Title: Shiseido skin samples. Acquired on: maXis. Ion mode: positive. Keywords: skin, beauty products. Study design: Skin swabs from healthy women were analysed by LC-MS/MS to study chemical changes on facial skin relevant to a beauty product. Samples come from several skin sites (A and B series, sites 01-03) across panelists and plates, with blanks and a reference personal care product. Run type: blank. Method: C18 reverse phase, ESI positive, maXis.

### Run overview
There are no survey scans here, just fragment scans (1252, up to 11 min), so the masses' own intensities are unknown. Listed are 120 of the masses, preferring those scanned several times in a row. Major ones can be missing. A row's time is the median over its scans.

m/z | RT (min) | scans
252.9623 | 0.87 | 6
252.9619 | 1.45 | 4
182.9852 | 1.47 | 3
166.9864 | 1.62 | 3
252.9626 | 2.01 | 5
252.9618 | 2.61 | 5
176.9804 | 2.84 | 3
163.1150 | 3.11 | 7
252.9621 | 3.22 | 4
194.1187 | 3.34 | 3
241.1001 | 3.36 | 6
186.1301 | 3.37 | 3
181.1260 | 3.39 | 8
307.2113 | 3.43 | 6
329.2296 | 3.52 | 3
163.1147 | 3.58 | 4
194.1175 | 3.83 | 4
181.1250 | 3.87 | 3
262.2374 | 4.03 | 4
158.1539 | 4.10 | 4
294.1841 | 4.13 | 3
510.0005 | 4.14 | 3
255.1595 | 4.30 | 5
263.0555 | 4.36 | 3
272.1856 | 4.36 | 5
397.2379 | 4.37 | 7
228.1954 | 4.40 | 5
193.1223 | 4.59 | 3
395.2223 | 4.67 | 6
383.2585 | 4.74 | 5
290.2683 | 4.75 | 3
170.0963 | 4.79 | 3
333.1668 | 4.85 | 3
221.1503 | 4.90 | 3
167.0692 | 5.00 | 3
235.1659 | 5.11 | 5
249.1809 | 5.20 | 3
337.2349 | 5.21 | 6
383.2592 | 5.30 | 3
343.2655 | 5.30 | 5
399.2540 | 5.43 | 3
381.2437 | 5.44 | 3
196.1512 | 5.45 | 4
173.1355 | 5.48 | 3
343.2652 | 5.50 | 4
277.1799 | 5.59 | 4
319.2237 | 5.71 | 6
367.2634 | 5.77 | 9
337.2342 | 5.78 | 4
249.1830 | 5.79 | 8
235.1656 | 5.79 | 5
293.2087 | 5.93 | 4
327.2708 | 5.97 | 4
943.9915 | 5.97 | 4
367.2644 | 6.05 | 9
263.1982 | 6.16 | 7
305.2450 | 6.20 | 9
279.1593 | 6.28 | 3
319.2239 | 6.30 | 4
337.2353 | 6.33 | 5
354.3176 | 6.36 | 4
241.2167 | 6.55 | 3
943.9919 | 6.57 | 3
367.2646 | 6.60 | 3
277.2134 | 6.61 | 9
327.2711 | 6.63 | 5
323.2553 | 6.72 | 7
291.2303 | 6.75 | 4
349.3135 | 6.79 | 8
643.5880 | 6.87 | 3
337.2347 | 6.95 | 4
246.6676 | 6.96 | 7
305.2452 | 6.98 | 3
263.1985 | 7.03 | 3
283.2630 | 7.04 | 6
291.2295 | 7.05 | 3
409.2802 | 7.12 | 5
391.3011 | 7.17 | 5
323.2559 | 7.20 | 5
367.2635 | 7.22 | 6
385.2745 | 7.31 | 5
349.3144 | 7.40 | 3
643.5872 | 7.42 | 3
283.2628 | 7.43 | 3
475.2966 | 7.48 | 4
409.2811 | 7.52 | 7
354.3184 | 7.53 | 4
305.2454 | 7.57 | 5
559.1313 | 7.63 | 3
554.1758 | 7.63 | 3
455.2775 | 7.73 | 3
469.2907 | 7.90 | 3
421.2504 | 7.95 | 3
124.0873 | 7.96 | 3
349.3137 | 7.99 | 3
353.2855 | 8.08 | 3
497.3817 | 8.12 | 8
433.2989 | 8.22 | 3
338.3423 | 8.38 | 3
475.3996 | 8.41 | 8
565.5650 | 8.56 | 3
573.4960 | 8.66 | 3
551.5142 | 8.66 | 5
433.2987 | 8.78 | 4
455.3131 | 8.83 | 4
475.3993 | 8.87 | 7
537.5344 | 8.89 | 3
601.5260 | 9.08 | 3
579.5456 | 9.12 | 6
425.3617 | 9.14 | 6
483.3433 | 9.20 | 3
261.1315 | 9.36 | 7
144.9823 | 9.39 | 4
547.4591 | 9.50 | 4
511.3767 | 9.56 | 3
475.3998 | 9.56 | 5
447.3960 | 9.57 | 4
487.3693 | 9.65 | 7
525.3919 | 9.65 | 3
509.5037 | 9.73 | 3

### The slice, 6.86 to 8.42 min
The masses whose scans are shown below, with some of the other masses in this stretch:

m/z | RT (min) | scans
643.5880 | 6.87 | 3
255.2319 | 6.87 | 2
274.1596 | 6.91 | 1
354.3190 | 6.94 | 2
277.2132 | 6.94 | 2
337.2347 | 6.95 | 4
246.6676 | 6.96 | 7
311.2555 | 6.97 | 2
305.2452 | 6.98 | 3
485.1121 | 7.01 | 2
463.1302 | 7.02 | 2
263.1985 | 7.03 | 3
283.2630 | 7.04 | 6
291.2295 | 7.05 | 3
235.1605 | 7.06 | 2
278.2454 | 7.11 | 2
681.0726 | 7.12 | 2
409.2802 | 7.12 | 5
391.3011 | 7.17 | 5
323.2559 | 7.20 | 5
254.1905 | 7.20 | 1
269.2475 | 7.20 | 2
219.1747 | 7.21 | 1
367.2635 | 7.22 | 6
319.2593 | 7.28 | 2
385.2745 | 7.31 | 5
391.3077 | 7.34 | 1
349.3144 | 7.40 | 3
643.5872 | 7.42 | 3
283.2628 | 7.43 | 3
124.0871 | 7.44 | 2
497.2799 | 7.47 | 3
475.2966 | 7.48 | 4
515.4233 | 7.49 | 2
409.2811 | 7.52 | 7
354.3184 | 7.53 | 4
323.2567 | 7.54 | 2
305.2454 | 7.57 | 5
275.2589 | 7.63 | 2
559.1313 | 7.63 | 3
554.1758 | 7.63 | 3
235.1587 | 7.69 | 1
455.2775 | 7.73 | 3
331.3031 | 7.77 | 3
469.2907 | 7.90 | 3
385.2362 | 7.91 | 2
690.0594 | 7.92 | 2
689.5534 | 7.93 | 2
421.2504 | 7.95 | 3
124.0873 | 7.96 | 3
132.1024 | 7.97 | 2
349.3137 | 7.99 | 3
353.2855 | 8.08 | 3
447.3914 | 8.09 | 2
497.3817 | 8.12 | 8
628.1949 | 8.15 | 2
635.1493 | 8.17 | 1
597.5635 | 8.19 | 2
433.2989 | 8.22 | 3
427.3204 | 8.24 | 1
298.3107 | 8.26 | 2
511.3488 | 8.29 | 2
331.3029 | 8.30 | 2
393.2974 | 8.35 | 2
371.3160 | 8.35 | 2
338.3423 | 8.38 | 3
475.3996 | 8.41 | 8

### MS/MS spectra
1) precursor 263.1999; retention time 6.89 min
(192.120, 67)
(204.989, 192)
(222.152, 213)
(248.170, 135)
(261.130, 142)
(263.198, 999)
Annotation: Composition C15H28NaO2+; not identified further. This ion alone may not settle the call.

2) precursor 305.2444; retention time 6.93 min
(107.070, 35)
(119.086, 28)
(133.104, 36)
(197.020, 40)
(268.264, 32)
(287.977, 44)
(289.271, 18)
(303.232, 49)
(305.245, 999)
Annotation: Composition C18H34NaO2+; not identified further. This ion alone may not settle the call.

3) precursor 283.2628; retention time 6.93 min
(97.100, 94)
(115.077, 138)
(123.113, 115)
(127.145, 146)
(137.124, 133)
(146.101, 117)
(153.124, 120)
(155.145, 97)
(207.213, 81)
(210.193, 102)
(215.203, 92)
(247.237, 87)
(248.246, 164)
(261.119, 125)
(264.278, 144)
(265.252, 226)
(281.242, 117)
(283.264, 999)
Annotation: Composition C18H35O2+; not identified further.

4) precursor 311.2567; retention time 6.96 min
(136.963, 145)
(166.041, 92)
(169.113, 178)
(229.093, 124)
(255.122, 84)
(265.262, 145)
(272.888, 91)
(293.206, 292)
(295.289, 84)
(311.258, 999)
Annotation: Composition C17H36NaO3+; not identified further. This ion alone may not settle the call.

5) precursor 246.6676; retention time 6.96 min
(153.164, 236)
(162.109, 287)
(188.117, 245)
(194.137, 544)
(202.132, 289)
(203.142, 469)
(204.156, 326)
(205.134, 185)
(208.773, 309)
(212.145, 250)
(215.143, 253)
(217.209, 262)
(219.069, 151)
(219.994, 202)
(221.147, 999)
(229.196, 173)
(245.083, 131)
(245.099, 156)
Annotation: No annotation.

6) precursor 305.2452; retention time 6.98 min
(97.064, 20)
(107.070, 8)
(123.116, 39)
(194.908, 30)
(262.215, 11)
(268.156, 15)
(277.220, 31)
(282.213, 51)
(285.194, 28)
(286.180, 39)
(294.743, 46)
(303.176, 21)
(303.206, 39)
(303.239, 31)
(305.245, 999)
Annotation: Ion formula probably C18H34NaO2+. This ion alone may not settle the call.

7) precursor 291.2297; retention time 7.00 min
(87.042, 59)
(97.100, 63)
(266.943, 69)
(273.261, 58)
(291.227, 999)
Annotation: Ion formula probably C17H32NaO2+. This ion alone may not settle the call.

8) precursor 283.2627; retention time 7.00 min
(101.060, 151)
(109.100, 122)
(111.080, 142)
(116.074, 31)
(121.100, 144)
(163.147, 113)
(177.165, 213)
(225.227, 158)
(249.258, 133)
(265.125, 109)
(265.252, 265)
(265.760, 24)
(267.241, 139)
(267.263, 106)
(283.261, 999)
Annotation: Ion formula probably C18H35O2+.

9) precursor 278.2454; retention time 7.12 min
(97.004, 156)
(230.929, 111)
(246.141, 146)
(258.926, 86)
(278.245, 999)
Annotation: Ion formula probably C16H33NNaO+. This ion alone may not settle the call.

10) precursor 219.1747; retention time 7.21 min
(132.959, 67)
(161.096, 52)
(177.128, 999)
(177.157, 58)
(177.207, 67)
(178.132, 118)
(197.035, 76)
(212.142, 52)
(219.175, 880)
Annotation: Ion formula probably C15H23O+. (p = 0.84).
Peak assignments:
- 161.096: C11H13O+ loss of C4H10
- 177.128: C12H17O+ loss of C3H6
- 219.175: C15H23O+ precursor
Ranked candidates for C15H22O [M+H]+:
- Aristolone, CC1CCCC2=CC(=O)C3C(C3(C)C)C21C 0.19
- other 0.81

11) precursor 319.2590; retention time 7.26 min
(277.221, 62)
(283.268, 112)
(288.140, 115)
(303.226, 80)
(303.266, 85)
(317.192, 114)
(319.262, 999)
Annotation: Ion formula probably C19H36NaO2+. This ion alone may not settle the call.

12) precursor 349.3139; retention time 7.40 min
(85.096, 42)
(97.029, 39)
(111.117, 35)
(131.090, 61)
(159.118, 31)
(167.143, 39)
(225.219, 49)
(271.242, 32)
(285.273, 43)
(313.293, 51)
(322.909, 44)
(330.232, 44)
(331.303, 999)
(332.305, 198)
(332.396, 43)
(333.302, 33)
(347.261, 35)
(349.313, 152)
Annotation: Ion formula probably C23H41O2+. (p = 0.57).
Peak assignments:
- 225.219: C15H29O+
- 331.303: C23H39O+ loss of H2O
- 349.313: C23H41O2+ precursor

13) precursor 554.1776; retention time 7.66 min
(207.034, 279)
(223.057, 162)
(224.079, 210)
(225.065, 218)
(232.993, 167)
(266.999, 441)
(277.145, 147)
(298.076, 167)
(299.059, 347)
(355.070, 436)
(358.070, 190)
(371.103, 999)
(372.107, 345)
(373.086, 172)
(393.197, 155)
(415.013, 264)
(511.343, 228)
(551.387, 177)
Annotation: Reads as siloxane background ion. This scan alone may not settle the call. (p = 0.93)

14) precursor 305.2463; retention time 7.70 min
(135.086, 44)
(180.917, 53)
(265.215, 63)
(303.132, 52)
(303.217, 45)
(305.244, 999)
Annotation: Composition C18H34NaO2+; not identified further. This ion alone may not settle the call.

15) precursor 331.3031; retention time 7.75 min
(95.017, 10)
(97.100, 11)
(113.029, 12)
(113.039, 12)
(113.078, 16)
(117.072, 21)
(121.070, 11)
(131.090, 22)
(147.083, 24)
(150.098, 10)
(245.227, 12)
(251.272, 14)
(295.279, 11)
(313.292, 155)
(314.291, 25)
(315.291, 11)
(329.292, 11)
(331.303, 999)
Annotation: Losses from the precursor: H2O to 313.292. Tentative formulas, best first: C23H39O+ 0.58. Under C23H39O+: fragment formulas: 313.292 C23H37+, 251.272 C18H35+, 245.227 C18H29+, 97.100 C7H13+.

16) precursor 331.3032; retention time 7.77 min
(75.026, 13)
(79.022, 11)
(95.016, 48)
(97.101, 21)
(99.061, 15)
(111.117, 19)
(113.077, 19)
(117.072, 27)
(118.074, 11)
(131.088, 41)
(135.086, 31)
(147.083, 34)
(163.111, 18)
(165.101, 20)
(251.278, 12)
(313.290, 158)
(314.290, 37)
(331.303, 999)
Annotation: Losses from the precursor: H2O to 313.290. Small ions: 111.117 C8H15+, 97.101 C7H13+.

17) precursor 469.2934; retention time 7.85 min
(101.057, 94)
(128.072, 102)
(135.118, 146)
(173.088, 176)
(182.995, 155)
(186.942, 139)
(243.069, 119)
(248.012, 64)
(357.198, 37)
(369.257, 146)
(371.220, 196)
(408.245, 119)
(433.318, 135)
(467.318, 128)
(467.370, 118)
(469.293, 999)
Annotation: Losses from the precursor: HCl to 433.318. Small ions: 135.118 C10H15+, 128.072 C6H10NO2+.

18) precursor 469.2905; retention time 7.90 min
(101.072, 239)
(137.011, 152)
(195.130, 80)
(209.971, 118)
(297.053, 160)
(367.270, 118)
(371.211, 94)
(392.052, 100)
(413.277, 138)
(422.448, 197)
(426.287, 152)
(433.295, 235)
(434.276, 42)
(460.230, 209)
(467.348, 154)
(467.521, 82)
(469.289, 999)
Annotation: Losses from the precursor: HNCO to 426.287. Small ions: 101.072 C4H9N2O+.

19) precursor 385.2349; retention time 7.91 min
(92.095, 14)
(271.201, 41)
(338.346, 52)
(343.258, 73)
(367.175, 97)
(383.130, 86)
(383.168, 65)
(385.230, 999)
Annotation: Composition C22H34NaO4+; not identified further. This ion alone may not settle the call.

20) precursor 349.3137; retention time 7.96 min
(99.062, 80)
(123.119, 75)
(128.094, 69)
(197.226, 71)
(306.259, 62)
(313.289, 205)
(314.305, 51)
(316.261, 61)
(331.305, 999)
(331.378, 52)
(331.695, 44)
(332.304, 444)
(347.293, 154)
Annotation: Losses from the precursor: H2O to 331.305. Small ions: 123.119 C9H15+.

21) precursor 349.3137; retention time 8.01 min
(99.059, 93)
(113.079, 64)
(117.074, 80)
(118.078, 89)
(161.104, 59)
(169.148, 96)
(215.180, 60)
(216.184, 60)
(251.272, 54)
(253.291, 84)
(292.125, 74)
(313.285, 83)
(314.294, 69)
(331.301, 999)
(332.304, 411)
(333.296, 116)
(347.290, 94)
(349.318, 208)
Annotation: Losses from the precursor: H2O to 331.301. Tentative formulas, best first: C23H41O2+ 0.59. The first would be C23H40O2 as [M+H]+. Under C23H41O2+: assigned ions: 331.301 C23H39O+, 253.291 C18H37+, 251.272 C18H35+.

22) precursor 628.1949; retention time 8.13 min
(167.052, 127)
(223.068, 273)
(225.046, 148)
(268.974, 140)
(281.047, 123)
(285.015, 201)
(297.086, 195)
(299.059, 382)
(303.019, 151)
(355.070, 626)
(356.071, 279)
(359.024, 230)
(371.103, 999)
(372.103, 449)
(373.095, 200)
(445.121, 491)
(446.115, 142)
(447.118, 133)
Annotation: Reads as siloxane background ion. (p = 0.95)

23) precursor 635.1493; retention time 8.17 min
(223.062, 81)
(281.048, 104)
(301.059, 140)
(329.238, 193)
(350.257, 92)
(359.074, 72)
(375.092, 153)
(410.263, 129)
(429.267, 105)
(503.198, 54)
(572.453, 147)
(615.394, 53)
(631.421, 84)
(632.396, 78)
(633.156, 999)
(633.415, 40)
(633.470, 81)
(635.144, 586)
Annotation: Ion formula probably C27H30NaO16+. The selected precursor is its M+2 isotope peak.

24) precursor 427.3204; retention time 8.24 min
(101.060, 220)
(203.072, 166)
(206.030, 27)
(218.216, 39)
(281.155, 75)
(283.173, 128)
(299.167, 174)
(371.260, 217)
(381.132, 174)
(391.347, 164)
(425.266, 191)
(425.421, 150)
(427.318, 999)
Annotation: Losses from the precursor: HCl to 391.347, C4H8 to 371.260.

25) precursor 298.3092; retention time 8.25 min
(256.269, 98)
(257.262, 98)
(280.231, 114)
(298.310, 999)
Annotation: Ion formula probably C19H40NO+.

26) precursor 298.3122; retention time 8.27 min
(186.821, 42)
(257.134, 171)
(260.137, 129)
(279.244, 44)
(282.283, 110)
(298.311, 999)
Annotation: Ion formula probably C19H40NO+.

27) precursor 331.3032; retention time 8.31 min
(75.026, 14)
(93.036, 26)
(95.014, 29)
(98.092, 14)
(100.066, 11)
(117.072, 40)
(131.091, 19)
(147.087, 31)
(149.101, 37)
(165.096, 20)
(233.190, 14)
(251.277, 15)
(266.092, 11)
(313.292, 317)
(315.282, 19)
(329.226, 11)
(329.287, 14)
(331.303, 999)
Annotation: Losses from the precursor: H2O to 313.292. Tentative formulas, best first: C23H39O+ 0.52. Under C23H39O+: assigned product ions: 313.292 C23H37+, 233.190 C16H25O+.

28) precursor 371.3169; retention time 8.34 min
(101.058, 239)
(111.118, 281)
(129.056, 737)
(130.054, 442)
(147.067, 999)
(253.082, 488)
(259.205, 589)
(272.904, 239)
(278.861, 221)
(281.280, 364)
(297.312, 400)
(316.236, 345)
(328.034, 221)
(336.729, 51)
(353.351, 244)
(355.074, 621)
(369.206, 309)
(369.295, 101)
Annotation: Composition C22H43O4+; not identified further. This scan alone may not settle the call. Much of the strong signal is not assigned to this ion.

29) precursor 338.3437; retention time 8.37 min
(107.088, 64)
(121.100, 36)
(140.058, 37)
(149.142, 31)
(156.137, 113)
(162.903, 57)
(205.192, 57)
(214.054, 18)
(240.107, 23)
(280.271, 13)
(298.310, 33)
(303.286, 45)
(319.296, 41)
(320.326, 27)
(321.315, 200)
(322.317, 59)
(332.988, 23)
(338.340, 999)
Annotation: Likely formula C22H43NO ([M+H]+, ion C22H44NO+).

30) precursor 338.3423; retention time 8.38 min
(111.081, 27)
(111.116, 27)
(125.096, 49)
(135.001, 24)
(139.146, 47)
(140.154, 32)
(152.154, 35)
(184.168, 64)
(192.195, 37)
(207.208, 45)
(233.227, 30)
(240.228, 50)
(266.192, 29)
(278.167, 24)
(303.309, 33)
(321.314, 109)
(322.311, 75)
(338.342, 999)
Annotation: A weak lead: FA 22:1 amide, C22H43NO, [M+H]+.

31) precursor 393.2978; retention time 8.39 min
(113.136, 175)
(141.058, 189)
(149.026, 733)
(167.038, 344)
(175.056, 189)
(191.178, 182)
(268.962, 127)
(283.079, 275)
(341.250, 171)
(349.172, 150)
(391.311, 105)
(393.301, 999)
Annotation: Ion formula probably C22H42NaO4+. This scan alone may not settle the call. Much of the strong signal is not assigned to this ion.

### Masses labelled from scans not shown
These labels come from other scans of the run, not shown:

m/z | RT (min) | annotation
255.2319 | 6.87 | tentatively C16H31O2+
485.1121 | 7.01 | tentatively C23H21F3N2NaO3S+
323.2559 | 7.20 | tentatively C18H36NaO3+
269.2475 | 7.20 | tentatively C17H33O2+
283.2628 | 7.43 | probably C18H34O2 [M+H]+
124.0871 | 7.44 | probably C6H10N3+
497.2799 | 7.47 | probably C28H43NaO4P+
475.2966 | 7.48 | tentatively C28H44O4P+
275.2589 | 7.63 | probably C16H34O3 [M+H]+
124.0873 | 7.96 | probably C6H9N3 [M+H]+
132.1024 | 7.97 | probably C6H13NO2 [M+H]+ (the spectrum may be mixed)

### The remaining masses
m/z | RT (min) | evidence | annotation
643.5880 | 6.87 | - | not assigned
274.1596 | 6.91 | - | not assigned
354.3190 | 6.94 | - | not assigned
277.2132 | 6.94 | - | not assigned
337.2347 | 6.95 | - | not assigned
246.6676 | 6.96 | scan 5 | not assigned
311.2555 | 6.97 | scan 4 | probably C17H36NaO3+
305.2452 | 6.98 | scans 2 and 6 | probably C18H34NaO2+
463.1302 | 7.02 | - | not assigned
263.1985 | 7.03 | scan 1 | probably C15H28NaO2+
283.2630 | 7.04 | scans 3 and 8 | probably C18H35O2+
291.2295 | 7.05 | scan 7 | tentatively C17H32NaO2+
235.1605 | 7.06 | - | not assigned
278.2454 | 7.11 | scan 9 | tentatively C16H33NNaO+
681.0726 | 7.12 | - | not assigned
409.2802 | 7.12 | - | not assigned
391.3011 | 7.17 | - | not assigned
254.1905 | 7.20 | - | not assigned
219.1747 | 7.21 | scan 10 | tentatively C15H23O+
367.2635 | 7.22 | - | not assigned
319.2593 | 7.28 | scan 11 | tentatively C19H36NaO2+
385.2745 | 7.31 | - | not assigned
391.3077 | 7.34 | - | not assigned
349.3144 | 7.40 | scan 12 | tentatively C23H41O2+
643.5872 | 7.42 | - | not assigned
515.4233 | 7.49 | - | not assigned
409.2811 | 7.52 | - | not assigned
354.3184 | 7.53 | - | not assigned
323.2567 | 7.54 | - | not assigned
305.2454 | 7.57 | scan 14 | probably C18H34NaO2+
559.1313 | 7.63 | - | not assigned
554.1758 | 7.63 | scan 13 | probably a siloxane background ion
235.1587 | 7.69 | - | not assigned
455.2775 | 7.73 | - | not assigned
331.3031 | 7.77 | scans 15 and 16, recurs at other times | not assigned (perhaps background, or a peak's tail)
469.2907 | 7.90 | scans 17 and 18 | not assigned
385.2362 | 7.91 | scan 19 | probably C22H34NaO4+
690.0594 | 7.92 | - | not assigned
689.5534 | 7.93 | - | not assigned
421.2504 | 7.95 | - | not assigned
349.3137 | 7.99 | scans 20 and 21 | not assigned
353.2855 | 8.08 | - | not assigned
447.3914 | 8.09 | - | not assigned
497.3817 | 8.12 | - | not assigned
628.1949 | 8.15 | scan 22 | probably a siloxane background ion
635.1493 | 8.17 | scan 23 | perhaps an isotope peak of C27H30NaO16+
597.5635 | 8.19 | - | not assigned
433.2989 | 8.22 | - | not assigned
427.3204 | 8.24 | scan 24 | not assigned
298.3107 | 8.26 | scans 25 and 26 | tentatively C19H40NO+
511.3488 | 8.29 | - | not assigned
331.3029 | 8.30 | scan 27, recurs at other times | not assigned (perhaps background, or a peak's tail)
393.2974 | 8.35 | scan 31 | tentatively C22H42NaO4+ (the spectrum may be mixed)
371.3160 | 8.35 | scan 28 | probably C22H43O4+ (the spectrum may be mixed)
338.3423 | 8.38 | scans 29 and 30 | tentatively FA 22:1 amide, C22H43NO [M+H]+, usually a lab contaminant
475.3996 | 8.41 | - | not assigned